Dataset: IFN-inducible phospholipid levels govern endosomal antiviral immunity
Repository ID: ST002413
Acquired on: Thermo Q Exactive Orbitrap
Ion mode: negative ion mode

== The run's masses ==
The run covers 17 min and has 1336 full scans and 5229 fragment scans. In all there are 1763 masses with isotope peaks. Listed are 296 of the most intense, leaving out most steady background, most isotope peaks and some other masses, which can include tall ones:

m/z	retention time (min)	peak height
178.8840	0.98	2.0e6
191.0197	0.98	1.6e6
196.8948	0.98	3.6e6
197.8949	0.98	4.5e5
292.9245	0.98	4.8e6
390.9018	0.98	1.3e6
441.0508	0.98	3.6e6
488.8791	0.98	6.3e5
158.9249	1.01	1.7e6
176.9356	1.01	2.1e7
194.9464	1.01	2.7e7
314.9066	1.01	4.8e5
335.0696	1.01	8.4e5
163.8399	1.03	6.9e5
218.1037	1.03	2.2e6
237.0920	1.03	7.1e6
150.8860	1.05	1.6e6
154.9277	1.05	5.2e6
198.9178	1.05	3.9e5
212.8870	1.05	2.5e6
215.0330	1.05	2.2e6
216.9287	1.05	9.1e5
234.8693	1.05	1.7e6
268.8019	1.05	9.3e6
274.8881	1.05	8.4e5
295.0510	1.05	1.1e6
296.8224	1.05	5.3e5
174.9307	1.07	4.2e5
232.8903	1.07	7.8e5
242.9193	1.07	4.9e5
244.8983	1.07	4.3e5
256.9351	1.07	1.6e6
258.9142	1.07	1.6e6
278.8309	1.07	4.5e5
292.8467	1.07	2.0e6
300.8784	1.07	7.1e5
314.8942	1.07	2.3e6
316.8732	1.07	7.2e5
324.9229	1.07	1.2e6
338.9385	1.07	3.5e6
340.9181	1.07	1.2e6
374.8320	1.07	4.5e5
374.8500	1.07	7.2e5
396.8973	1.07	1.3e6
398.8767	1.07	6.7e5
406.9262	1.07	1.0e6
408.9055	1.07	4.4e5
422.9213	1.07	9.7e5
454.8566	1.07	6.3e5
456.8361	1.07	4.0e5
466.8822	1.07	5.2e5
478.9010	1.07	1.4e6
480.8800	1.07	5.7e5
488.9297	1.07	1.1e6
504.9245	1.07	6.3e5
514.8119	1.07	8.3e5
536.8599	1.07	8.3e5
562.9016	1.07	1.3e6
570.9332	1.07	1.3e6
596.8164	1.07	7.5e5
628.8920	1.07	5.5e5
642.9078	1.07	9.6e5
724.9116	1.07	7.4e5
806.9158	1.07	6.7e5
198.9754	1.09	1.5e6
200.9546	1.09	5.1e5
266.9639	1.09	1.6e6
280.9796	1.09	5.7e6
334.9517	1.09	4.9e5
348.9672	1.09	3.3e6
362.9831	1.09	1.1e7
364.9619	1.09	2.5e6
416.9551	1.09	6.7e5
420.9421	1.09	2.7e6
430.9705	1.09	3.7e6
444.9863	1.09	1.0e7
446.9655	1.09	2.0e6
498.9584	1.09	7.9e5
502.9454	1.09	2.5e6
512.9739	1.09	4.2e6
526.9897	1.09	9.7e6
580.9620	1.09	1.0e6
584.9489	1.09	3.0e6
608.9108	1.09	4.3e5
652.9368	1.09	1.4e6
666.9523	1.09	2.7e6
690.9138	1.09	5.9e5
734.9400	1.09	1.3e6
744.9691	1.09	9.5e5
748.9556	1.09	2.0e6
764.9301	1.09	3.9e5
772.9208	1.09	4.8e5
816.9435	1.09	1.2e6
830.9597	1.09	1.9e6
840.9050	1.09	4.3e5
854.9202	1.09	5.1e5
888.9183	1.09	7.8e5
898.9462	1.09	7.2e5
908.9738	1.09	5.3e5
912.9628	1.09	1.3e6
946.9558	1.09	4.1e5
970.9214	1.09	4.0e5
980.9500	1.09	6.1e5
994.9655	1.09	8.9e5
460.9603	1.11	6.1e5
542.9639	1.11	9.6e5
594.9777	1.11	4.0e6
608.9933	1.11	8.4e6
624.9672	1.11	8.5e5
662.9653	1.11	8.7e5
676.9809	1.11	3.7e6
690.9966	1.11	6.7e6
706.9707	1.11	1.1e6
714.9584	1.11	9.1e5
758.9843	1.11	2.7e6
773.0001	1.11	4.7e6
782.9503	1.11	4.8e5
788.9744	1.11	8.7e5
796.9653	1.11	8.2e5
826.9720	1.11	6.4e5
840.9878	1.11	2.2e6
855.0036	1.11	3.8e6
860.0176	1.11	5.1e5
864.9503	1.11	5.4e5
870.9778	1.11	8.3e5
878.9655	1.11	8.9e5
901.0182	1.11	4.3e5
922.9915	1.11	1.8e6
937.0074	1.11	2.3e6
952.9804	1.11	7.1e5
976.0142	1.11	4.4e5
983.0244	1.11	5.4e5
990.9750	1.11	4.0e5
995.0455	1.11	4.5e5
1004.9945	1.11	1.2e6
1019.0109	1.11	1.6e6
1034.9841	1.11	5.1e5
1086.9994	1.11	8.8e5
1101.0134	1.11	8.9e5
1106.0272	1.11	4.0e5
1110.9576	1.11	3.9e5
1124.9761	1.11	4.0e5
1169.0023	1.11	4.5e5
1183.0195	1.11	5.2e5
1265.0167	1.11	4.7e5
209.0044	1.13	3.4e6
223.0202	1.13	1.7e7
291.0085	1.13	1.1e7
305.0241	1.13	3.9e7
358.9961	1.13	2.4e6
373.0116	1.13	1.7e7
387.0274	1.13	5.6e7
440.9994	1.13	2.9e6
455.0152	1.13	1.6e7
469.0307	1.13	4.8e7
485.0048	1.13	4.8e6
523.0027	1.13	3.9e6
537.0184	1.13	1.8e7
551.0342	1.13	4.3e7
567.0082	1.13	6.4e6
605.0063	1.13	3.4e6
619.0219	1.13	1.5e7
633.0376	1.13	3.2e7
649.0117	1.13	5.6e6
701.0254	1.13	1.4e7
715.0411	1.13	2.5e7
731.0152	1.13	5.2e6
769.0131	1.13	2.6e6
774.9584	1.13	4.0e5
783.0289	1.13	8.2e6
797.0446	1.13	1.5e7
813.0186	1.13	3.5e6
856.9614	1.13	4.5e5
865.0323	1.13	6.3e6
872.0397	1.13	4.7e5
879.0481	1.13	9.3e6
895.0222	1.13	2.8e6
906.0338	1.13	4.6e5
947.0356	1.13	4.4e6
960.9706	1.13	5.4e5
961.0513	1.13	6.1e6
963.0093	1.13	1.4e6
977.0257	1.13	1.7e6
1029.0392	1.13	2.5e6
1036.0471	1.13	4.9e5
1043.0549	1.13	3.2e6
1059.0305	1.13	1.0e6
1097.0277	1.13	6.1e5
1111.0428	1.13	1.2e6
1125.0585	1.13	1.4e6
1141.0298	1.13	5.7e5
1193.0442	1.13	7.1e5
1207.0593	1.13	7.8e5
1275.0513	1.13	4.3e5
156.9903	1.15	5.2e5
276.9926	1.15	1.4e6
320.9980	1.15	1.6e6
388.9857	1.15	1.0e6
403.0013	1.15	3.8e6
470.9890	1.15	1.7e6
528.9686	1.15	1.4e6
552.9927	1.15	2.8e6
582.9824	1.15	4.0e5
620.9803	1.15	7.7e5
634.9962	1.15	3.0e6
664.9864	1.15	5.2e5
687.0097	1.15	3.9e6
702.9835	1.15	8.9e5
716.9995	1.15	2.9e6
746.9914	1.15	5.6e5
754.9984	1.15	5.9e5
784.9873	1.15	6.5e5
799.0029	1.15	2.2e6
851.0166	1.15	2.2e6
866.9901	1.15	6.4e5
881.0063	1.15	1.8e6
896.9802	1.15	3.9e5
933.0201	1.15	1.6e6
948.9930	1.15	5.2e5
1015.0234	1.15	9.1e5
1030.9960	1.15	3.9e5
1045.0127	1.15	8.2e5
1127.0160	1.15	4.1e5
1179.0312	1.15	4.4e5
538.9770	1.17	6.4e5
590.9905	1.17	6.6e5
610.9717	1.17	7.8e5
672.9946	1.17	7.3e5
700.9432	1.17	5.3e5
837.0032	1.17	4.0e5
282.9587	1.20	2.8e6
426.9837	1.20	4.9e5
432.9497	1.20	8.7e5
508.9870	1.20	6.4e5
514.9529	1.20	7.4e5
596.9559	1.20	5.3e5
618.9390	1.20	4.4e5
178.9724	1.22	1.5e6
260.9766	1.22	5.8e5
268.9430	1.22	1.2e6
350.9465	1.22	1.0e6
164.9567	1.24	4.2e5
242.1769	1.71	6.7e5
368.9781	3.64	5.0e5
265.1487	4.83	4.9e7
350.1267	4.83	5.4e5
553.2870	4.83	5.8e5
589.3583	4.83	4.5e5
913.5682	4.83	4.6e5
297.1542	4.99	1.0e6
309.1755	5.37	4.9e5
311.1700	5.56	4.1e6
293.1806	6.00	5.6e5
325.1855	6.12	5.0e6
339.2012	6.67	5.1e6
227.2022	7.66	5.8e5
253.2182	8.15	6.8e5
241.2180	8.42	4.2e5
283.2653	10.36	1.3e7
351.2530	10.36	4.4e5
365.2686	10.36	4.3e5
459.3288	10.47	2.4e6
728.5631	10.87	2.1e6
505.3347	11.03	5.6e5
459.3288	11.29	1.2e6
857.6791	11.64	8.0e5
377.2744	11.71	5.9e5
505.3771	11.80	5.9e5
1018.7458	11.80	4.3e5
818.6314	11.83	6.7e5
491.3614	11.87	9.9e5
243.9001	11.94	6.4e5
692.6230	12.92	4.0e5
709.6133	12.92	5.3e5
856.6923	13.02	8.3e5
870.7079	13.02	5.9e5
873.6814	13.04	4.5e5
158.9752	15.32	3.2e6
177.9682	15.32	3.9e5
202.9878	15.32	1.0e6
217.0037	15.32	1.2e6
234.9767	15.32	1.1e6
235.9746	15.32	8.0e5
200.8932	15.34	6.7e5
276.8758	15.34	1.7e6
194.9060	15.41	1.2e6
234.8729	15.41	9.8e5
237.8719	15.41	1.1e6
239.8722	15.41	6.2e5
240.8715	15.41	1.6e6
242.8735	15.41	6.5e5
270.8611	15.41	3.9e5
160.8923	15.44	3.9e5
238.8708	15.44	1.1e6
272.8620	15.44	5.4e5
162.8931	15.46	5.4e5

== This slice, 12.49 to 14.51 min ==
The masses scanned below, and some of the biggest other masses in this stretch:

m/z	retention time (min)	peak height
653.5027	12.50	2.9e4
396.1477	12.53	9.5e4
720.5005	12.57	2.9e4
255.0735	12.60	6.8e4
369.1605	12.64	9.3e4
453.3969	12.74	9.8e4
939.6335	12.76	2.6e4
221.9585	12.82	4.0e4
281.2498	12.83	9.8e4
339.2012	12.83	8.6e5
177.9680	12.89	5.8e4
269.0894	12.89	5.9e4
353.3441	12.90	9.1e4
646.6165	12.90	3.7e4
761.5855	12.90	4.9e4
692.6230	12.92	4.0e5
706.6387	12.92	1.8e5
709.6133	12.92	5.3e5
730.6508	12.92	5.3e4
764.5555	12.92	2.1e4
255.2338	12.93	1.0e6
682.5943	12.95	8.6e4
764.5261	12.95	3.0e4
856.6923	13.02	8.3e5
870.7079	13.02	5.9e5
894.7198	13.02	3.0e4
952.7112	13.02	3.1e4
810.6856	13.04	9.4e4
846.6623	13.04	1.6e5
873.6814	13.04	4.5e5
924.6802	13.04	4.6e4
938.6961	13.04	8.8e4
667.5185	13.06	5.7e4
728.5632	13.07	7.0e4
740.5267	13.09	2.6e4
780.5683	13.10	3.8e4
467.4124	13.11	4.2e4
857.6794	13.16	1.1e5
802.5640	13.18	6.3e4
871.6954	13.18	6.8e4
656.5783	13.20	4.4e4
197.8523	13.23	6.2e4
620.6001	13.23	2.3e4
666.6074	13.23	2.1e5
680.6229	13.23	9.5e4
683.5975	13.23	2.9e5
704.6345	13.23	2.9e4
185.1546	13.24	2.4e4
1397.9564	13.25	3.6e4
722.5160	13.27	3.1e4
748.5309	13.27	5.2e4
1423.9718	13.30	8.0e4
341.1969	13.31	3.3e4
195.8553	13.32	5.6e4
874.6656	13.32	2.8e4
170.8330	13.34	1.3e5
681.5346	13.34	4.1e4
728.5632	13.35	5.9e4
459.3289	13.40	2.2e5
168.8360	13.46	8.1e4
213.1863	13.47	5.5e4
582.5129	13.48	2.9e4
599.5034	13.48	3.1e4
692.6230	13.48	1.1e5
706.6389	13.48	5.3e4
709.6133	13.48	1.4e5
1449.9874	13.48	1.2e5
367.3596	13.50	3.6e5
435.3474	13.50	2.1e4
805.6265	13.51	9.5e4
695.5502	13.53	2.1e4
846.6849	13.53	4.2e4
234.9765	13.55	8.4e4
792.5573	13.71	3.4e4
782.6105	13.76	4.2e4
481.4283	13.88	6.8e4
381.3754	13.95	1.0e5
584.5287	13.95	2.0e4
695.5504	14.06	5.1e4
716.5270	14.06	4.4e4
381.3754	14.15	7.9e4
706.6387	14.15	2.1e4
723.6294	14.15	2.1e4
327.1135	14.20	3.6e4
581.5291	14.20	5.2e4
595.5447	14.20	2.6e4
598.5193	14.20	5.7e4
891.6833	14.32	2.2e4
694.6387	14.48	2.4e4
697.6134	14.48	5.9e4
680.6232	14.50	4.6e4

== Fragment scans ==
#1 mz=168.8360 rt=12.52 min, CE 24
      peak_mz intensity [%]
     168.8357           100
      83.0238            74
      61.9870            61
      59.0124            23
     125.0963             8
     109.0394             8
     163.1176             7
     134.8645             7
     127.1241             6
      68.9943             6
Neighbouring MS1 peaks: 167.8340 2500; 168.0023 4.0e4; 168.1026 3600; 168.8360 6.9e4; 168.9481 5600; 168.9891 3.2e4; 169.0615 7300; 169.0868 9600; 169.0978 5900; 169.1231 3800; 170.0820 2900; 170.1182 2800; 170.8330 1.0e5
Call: No formula scored well. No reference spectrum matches. The spectrum may be mixed.

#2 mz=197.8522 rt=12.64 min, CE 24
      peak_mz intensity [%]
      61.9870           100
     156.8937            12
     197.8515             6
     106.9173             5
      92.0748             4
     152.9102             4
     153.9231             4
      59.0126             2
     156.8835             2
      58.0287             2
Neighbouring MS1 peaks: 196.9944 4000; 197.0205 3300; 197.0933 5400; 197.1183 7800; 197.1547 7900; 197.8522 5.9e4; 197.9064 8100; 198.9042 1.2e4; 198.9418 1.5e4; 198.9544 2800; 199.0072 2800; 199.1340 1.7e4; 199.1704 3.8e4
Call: Reads as inorganic or metal-containing ion. Estimated probability 0.80.

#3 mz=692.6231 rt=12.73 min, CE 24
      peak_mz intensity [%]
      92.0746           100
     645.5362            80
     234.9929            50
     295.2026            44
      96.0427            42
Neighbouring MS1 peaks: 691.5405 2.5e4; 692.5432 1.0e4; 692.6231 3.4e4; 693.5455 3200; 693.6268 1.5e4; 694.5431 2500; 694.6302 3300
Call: Best ion formula, uncertain: C43H82NO5-. A better scan would help confirm this. Some main peaks are unassigned, so the spectrum may be mixed.

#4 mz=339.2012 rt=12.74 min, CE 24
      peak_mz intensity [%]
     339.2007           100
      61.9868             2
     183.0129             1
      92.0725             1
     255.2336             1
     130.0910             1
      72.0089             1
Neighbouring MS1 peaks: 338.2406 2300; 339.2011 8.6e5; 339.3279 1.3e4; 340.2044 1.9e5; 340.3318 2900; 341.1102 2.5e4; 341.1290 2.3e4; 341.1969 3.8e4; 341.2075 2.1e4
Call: Best ion formula, uncertain: C19H31O3S-.

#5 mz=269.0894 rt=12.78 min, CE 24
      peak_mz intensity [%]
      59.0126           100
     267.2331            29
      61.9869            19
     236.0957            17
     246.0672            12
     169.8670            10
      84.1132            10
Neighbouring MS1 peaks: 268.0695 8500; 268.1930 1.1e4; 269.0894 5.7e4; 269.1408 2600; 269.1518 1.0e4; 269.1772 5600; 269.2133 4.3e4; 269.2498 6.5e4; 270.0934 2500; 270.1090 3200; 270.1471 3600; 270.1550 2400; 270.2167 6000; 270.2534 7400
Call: Tentative formulas, best first: C10H21O4S2-, score 0.10; C9H17O9-, score 0.08. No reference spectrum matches. The spectrum may be mixed.

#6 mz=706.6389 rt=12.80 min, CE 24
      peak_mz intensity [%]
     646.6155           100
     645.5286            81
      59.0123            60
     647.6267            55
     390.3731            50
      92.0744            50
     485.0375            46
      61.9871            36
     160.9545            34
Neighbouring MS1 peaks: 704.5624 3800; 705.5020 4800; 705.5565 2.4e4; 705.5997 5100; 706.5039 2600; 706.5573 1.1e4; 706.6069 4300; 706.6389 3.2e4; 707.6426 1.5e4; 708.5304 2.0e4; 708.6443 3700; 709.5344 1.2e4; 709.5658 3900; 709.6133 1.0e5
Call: Composition C44H84NO5-; not identified further. Some main peaks are unassigned, so the spectrum may be mixed.

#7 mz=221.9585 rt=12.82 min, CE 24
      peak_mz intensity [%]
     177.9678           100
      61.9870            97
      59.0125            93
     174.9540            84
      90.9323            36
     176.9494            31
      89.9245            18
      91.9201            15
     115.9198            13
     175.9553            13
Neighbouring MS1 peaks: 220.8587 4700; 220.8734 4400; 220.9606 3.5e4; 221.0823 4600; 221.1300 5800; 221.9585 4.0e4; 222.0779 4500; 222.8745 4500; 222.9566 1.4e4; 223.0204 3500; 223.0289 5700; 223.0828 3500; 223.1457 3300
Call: Reads as inorganic or metal-containing ion. Estimated probability 0.80.

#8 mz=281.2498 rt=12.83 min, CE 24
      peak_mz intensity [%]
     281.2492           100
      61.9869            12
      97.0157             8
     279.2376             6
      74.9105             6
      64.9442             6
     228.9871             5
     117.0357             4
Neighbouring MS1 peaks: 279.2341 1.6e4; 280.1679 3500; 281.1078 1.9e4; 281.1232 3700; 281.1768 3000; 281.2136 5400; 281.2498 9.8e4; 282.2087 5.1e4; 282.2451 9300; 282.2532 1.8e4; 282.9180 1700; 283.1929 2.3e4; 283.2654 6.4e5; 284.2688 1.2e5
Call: Best ion formula, uncertain: C18H33O2-. A better scan would help confirm this.

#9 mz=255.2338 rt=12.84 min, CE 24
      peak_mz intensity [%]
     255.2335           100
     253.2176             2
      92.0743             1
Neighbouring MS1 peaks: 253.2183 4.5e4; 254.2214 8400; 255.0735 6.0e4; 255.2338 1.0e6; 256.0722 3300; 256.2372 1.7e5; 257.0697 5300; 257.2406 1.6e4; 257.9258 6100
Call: Best ion formula, uncertain: C16H31O2-. Possibly formed in the source.

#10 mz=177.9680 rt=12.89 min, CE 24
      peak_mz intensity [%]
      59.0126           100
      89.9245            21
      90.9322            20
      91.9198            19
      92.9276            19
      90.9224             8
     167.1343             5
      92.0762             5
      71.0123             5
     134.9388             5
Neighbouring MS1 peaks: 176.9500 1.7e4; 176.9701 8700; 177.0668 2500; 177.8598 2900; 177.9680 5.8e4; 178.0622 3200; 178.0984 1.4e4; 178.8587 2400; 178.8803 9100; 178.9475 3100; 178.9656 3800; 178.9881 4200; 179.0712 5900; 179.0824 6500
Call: Reads as inorganic or metal-containing ion. Estimated probability 0.80.

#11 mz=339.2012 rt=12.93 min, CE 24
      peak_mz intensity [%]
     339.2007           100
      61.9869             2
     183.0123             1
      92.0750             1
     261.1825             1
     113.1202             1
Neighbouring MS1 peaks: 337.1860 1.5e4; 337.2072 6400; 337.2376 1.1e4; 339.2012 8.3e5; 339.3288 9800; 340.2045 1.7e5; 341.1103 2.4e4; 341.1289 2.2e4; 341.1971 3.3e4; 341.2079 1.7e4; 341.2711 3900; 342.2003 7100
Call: Best ion formula, uncertain: C19H31O3S-. A better scan would help confirm this.

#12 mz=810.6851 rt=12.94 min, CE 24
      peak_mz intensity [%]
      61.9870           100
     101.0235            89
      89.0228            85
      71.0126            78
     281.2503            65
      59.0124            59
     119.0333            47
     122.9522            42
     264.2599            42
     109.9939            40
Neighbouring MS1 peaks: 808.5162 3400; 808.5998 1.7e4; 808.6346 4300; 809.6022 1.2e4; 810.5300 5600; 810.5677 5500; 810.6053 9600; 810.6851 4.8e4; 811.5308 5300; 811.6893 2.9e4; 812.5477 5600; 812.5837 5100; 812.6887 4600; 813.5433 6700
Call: Best ion formula, uncertain: C48H92NO8-.

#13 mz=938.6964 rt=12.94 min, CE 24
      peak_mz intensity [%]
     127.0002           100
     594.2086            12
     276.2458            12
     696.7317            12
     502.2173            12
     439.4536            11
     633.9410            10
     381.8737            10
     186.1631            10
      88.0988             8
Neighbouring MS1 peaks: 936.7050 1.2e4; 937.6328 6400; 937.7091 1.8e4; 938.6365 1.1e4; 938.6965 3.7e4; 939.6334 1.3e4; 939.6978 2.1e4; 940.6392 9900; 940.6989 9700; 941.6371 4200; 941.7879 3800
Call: Best ion formula, uncertain: C51H97NNaO12-. This ion alone may not settle the call. Estimated probability 0.82.
Annotated peaks:
- 127.0002 = C3H4NaO4-
- 439.4536 = C29H59O2-

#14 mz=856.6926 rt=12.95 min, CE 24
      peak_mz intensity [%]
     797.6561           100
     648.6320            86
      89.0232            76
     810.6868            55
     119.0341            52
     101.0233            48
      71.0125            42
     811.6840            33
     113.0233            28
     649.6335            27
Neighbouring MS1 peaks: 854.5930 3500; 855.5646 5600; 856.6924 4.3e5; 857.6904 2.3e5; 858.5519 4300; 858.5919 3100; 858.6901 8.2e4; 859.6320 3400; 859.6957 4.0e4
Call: Appears at about the same time as scan 12, and the two masses fit one molecule, C48H93NO8, as [M-H]- there and [M+HCOO]- here. The ion is then C49H94NO10-.
Annotated peaks:
- 71.0125 = C3H3O2-
- 89.0232 = C3H5O3-
- 101.0233 = C4H5O3-
- 113.0233 = C5H5O3-
- 119.0341 = C4H7O4-
- 648.6320 = C42H82NO3-
- 797.6561 = C47H89O9-
- 810.6868 = C48H92NO8-

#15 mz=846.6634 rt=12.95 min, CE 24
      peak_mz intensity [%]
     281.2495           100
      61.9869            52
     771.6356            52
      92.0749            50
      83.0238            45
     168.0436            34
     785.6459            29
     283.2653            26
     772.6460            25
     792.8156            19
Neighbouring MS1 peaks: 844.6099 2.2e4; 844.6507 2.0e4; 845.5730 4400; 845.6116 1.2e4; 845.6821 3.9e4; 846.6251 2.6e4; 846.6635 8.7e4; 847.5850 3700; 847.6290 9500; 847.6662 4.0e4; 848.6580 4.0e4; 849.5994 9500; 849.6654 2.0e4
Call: Appears at about the same time as scan 12, and together they fit one molecule, C48H93NO8, as [M-H]- there and [M+Cl]- here. Without that clue: Neutral losses: C2H5NO2 to 771.6356. No formula scored well. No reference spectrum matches.

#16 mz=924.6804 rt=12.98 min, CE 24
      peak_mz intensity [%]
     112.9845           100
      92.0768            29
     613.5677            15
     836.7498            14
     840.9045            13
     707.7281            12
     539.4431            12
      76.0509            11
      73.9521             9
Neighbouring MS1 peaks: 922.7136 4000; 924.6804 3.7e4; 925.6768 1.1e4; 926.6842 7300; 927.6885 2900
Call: Elutes with scan 12, and together they fit one molecule, C48H93NO8, as [M-H]- there and [M+CF3COO]- here. Without that clue: Composition C50H95NNaO12-; not identified further. This ion alone may not settle the call. Estimated probability 0.97.
Annotated peaks:
- 112.9845 = C2H2NaO4-
- 539.4431 = C34H60NaO3-

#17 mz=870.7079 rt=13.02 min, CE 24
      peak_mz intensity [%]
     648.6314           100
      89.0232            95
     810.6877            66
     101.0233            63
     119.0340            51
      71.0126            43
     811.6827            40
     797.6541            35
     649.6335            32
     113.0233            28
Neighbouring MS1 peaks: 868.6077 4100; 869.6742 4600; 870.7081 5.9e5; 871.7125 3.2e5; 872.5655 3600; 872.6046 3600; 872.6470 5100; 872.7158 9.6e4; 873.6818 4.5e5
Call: [M+CH3COO]- of HexCer 42:1;O2, C48H93NO8. Estimated probability 0.94.
Annotated peaks:
- 71.0126 = C3H3O2-
- 89.0232 = C3H5O3-
- 101.0233 = C4H5O3-
- 113.0233 = C5H5O3-
- 119.0340 = C4H7O4-
- 648.6314 = C42H82NO3-
- 797.6541 = C47H89O9-
- 810.6877 = C48H92NO8-

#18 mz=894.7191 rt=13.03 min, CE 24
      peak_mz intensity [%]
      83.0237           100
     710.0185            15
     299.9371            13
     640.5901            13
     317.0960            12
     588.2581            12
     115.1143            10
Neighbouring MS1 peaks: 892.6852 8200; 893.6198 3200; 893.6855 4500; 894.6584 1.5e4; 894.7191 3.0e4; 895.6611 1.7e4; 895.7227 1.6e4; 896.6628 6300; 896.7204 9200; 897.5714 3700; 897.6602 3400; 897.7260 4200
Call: No formula scored well. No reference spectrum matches.

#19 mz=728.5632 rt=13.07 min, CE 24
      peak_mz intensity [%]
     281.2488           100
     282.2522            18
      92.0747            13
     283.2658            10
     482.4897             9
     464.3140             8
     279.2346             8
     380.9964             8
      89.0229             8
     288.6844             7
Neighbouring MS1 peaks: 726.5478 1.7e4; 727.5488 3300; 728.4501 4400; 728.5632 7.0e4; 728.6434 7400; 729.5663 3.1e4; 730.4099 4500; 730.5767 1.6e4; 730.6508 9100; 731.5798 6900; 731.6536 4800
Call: Ion C41H79NO7P-, likely [M-H]- of C41H80NO7P; structure open. Estimated probability 0.95.
Annotated peaks:
- 279.2346 = C18H31O2-
- 281.2488 = C18H33O2-
- 283.2658 = C18H35O2-
- 464.3140 = C23H47NO6P-

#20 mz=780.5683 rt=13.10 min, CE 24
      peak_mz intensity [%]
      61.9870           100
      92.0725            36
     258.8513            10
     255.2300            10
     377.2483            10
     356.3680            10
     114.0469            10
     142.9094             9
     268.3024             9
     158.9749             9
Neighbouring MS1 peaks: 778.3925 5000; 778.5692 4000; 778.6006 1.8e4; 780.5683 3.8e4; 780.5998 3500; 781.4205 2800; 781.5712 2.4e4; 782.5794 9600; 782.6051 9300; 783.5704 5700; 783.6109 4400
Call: No formula scored well. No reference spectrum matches.

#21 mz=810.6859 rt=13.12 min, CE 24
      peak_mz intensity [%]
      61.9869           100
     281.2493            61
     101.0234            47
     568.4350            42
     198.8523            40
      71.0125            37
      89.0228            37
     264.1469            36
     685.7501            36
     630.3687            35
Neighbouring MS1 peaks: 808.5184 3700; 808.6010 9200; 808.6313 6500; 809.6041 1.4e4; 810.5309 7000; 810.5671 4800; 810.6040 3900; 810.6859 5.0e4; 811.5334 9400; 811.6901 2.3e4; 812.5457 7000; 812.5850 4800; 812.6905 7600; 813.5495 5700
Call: Comes out with scan 17, and the two masses fit one molecule, C48H93NO8, as [M+CH3COO]- there and [M-H]- here. That would make the ion C48H92NO8-.
Annotated peaks:
- 71.0125 = C3H3O2-
- 101.0234 = C4H5O3-
- 264.1469 = C11H22NO6-
- 281.2493 = C18H33O2-

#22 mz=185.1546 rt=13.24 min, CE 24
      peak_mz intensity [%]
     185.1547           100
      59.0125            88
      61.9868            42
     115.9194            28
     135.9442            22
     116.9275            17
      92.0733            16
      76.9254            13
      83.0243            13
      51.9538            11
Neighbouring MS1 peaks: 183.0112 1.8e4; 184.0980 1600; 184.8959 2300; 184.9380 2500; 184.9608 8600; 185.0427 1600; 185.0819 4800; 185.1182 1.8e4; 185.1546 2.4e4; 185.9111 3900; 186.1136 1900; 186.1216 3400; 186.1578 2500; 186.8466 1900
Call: No formula scored well. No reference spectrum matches. The spectrum may be mixed.

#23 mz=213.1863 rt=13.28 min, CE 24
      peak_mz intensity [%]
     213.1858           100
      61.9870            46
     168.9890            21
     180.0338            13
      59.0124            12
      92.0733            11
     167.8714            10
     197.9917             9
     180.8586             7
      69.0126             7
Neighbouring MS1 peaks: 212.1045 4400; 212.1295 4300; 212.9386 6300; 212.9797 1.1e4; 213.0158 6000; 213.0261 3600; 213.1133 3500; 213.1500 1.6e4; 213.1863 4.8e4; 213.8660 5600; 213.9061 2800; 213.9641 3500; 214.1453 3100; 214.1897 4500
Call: No formula scored well. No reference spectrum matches. The spectrum may be mixed.

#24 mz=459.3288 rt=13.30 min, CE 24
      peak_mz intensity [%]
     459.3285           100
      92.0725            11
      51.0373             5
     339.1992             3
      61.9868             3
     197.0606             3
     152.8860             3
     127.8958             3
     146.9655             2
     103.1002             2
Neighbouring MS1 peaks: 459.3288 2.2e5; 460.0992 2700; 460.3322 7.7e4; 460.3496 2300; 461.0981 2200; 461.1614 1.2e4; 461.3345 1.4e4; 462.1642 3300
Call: No formula scored well. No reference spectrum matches.

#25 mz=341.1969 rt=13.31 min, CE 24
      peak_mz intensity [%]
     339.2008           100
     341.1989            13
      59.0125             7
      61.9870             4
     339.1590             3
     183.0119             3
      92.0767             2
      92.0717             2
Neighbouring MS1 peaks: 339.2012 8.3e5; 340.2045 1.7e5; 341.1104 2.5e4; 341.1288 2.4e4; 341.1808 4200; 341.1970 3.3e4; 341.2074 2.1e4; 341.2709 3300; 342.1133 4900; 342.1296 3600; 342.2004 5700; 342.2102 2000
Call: Best ion formula, uncertain: C19H31O3S-. The selected precursor is its M+2 isotope peak. Estimated probability 0.67. The spectrum may be mixed.

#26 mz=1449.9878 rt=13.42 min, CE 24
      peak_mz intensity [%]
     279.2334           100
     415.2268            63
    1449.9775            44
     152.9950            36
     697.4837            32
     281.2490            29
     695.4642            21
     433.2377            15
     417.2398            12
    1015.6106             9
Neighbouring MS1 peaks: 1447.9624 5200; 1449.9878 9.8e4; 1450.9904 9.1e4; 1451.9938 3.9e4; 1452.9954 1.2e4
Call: Best ion formula, uncertain: C81H143O17P2-. A better scan would help confirm this. Estimated probability 0.72.
Annotated peaks:
- 152.9950 = C3H6O5P-
- 279.2334 = C18H31O2-
- 281.2490 = C18H33O2-
- 1449.9775 = precursor

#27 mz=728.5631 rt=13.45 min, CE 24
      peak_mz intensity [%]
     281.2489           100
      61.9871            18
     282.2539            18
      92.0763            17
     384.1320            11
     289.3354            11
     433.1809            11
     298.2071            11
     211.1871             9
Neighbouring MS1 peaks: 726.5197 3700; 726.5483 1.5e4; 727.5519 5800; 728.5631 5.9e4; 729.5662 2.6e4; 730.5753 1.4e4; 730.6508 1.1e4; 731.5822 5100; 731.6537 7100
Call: Composition C41H79NO7P-; not identified further. Estimated probability 0.98.
Annotated peaks:
- 281.2489 = C18H33O2-

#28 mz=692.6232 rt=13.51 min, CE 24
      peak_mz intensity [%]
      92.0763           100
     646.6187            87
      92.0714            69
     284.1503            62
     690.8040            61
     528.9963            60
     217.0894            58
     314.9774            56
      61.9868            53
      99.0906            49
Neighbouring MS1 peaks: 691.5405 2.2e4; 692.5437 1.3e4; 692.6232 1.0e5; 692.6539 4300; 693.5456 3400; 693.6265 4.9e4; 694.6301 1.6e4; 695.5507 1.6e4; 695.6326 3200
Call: Best ion formula, uncertain: C43H82NO5-.

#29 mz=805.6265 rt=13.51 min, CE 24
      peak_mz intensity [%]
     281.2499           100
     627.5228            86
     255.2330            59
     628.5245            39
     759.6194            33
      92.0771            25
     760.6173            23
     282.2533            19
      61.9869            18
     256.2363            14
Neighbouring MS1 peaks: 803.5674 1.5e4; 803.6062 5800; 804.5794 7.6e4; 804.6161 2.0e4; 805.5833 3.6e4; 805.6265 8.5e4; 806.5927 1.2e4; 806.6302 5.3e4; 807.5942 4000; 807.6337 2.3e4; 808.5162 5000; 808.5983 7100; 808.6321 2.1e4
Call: Neutral losses: CH2O2 to 759.6194. No formula scored well. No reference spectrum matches.

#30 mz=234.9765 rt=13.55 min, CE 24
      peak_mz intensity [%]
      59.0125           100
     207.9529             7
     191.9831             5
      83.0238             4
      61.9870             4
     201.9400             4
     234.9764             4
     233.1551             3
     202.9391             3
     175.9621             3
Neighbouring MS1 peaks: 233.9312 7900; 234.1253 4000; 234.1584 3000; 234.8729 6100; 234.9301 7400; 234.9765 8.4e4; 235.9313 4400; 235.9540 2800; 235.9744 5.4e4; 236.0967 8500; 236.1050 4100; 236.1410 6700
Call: Tentative formulas, best first: C6H4ClN2O6-, score 0.68. Assuming C6H4ClN2O6-: assigned product ions: 83.0238 C3H3N2O-, 59.0125 C2H3O2-. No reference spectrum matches.

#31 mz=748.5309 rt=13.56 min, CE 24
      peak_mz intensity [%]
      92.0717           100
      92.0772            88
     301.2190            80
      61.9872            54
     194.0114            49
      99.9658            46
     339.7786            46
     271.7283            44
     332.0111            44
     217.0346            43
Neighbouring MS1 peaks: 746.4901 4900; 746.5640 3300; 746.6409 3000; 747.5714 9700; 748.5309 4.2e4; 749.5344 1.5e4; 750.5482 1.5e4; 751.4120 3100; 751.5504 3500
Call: Best ion formula, uncertain: C43H75NO7P-. Estimated probability 0.52.
Annotated peaks:
- 92.0717 = C3H10NO2-
- 301.2190 = C20H29O2-

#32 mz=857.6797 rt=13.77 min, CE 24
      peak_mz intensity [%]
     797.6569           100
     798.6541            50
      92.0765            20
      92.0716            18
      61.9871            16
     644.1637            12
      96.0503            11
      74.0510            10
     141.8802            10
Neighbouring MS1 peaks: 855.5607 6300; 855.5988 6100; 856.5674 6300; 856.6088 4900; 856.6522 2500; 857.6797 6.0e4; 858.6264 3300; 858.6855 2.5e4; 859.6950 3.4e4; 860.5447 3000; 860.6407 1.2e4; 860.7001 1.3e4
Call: Composition C48H94N2O8P-; not identified further. Estimated probability 0.98.
Annotated peaks:
- 92.0716 = C3H10NO2-
- 797.6569 = C46H90N2O6P-

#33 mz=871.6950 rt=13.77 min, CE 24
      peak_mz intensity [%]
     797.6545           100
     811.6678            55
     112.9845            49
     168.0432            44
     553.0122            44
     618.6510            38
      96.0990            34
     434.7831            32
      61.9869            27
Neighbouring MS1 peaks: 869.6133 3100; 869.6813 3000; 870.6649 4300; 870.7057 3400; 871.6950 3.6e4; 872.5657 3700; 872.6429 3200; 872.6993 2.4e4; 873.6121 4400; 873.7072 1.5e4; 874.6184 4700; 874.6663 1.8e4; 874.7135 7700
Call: Level 3: SM 43:2;O2 | C48H95N2O6P | [M+HCOO]-. Sum composition; the individual chains are not resolved.
Annotated peaks:
- 168.0432 = C4H11NO4P-
- 797.6545 = C46H90N2O6P-
- 811.6678 = C47H92N2O6P-

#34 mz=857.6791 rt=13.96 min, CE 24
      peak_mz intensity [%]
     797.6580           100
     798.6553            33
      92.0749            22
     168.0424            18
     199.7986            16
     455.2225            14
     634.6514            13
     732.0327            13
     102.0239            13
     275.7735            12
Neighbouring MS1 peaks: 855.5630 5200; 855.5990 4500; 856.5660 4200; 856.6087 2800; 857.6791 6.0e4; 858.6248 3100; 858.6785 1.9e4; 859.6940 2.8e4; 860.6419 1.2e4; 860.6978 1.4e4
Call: [M+HCOO]- of SM 42:2;O2, C47H93N2O6P (rule-based lipid annotation).
Annotated peaks:
- 168.0424 = C4H11NO4P-
- 634.6514 = C42H84NO2-
- 797.6580 = C46H90N2O6P-

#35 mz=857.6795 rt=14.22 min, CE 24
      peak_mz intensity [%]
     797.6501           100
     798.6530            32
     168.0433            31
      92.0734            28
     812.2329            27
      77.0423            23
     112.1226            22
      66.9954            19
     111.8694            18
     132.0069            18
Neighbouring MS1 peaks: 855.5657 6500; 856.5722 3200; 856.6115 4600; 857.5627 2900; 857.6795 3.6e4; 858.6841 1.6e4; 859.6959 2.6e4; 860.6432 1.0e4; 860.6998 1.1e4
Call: sphingomyelin; SM 42:2;O2; C47H93N2O6P; [M+HCOO]-. Only the total of carbons and double bonds is known.
Annotated peaks:
- 92.0734 = C3H10NO2-
- 168.0433 = C4H11NO4P-

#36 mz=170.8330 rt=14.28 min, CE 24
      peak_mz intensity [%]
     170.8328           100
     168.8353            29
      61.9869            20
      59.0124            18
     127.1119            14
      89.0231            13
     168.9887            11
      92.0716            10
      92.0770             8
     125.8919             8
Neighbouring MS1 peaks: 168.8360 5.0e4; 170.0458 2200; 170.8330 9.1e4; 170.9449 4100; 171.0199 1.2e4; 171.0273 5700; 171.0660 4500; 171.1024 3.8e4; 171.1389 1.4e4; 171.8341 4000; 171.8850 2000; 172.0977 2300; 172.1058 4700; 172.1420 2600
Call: No formula scored well. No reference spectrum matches.

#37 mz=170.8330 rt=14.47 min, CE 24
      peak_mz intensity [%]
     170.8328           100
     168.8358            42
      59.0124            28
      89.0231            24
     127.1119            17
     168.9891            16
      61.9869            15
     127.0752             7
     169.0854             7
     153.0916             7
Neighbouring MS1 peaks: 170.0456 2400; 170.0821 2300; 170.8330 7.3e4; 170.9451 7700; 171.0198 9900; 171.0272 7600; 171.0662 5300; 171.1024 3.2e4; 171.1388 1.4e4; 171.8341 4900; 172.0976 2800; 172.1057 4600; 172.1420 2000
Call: No formula scored well. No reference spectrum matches. The spectrum may be mixed.

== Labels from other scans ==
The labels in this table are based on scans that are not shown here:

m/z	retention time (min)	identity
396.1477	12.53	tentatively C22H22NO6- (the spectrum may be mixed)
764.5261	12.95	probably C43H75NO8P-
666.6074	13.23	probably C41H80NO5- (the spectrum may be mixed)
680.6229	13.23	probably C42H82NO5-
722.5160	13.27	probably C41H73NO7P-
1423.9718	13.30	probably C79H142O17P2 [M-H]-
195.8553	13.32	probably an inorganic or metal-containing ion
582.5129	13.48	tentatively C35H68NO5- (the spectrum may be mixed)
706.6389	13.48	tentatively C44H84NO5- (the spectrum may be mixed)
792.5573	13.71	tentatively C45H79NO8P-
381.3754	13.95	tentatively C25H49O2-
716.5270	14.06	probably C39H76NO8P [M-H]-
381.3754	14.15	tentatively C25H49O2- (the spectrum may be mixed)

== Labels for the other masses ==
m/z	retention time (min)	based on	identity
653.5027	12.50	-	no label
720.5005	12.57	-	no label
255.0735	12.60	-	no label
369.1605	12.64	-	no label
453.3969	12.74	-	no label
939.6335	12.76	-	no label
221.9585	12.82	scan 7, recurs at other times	probably an inorganic or metal-containing ion (perhaps background, or a peak's tail)
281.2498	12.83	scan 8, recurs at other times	tentatively C18H33O2- (perhaps background, or a peak's tail)
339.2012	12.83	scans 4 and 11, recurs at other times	tentatively C19H31O3S- (perhaps background, or a peak's tail)
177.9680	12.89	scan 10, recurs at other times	probably an inorganic or metal-containing ion (perhaps background, or a peak's tail)
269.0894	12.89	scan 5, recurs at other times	no label (perhaps background, or a peak's tail)
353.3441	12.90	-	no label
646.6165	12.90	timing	probably [M-H]- of the molecule that gives 692.6230 (tentatively C42H81NO3)
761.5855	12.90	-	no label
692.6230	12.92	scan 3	tentatively C43H82NO5- (the spectrum may be mixed), which with 646.6165, 682.5943 and 709.6133 fits [M+HCOO]- of C42H81NO3
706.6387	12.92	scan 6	probably C44H84NO5- (the spectrum may be mixed)
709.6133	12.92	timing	probably [M+NO3]- of the molecule that gives 692.6230 (tentatively C42H81NO3)
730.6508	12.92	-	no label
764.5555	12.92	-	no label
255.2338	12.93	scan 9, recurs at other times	tentatively C16H31O2- (perhaps background, or a peak's tail)
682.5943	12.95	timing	probably [M+Cl]- of the molecule that gives 692.6230 (tentatively C42H81NO3)
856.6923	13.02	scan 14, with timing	probably [M+HCOO]- of the molecule that gives 870.7079 (HexCer 42:1;O2)
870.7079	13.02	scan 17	HexCer 42:1;O2, C48H93NO8 [M+CH3COO]-
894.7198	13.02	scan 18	no label
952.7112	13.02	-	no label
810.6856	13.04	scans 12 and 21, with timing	probably [M-H]- of the molecule that gives 870.7079 (HexCer 42:1;O2)
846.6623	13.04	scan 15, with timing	probably [M+Cl]- of the molecule that gives 870.7079 (HexCer 42:1;O2)
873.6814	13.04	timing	probably [M+NO3]- of the molecule that gives 870.7079 (HexCer 42:1;O2)
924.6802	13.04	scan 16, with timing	probably C50H95NNaO12-, though it may just be [M+CF3COO]- of the molecule that gives 870.7079 (HexCer 42:1;O2)
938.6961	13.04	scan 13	tentatively C51H97NNaO12-
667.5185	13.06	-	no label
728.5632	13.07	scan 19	probably C41H80NO7P [M-H]-
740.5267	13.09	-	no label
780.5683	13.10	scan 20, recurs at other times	no label (perhaps background, or a peak's tail)
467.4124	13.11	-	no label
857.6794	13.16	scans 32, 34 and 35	SM 42:2;O2, C47H93N2O6P [M+HCOO]-
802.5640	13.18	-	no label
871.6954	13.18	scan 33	SM 43:2;O2, C48H95N2O6P [M+HCOO]-
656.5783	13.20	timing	probably [M+Cl]- of the molecule that gives 666.6074 (C40H79NO3)
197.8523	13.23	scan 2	probably an inorganic or metal-containing ion
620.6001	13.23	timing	probably [M-H]- of the molecule that gives 666.6074 (C40H79NO3)
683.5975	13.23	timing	probably [M+NO3]- of the molecule that gives 666.6074 (C40H79NO3)
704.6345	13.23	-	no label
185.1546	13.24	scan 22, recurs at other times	no label (perhaps background, or a peak's tail)
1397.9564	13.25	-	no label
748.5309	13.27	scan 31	tentatively C43H75NO7P-
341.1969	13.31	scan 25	perhaps an isotope peak of C19H31O3S-
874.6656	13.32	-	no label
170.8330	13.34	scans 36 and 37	no label
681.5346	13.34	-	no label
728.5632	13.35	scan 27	C41H79NO7P-
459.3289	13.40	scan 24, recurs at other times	no label (perhaps background, or a peak's tail)
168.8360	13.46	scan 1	no label
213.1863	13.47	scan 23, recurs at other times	no label (perhaps background, or a peak's tail)
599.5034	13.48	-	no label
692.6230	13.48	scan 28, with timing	probably [M+HCOO]- of the molecule that gives 706.6389 (tentatively C42H81NO3)
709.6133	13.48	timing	probably [M+NO3]- of the molecule that gives 706.6389 (tentatively C42H81NO3)
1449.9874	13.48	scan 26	tentatively C81H143O17P2-
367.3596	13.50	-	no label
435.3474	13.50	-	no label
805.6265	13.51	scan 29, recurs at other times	no label (perhaps background, or a peak's tail)
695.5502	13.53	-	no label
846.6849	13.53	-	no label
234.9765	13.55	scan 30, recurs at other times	no label (perhaps background, or a peak's tail)
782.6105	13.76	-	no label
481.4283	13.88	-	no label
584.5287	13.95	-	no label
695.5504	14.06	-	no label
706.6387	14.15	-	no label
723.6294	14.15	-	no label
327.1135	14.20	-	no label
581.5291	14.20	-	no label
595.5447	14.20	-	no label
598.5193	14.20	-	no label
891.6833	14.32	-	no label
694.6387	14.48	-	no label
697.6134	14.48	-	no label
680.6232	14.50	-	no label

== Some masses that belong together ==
- At 12.92 min, 4 masses probably come from one molecule, C42H81NO3: 692.6230 [M+HCOO]-, 646.6165 [M-H]-, 682.5943 [M+Cl]- and 709.6133 [M+NO3]-.
- At 13.02 min, 5 masses probably come from one molecule, HexCer 42:1;O2 (C48H93NO8): 870.7079 [M+CH3COO]-, 810.6856 [M-H]-, 856.6923 [M+HCOO]-, 846.6623 [M+Cl]- and 873.6814 [M+NO3]-.
- At 13.23 min, 4 masses probably come from one molecule, C40H79NO3: 666.6074 [M+HCOO]-, 620.6001 [M-H]-, 656.5783 [M+Cl]- and 683.5975 [M+NO3]-.
- At 13.48 min, 3 masses probably come from one molecule, C42H81NO3: 706.6389 [M+CH3COO]-, 692.6230 [M+HCOO]- and 709.6133 [M+NO3]-.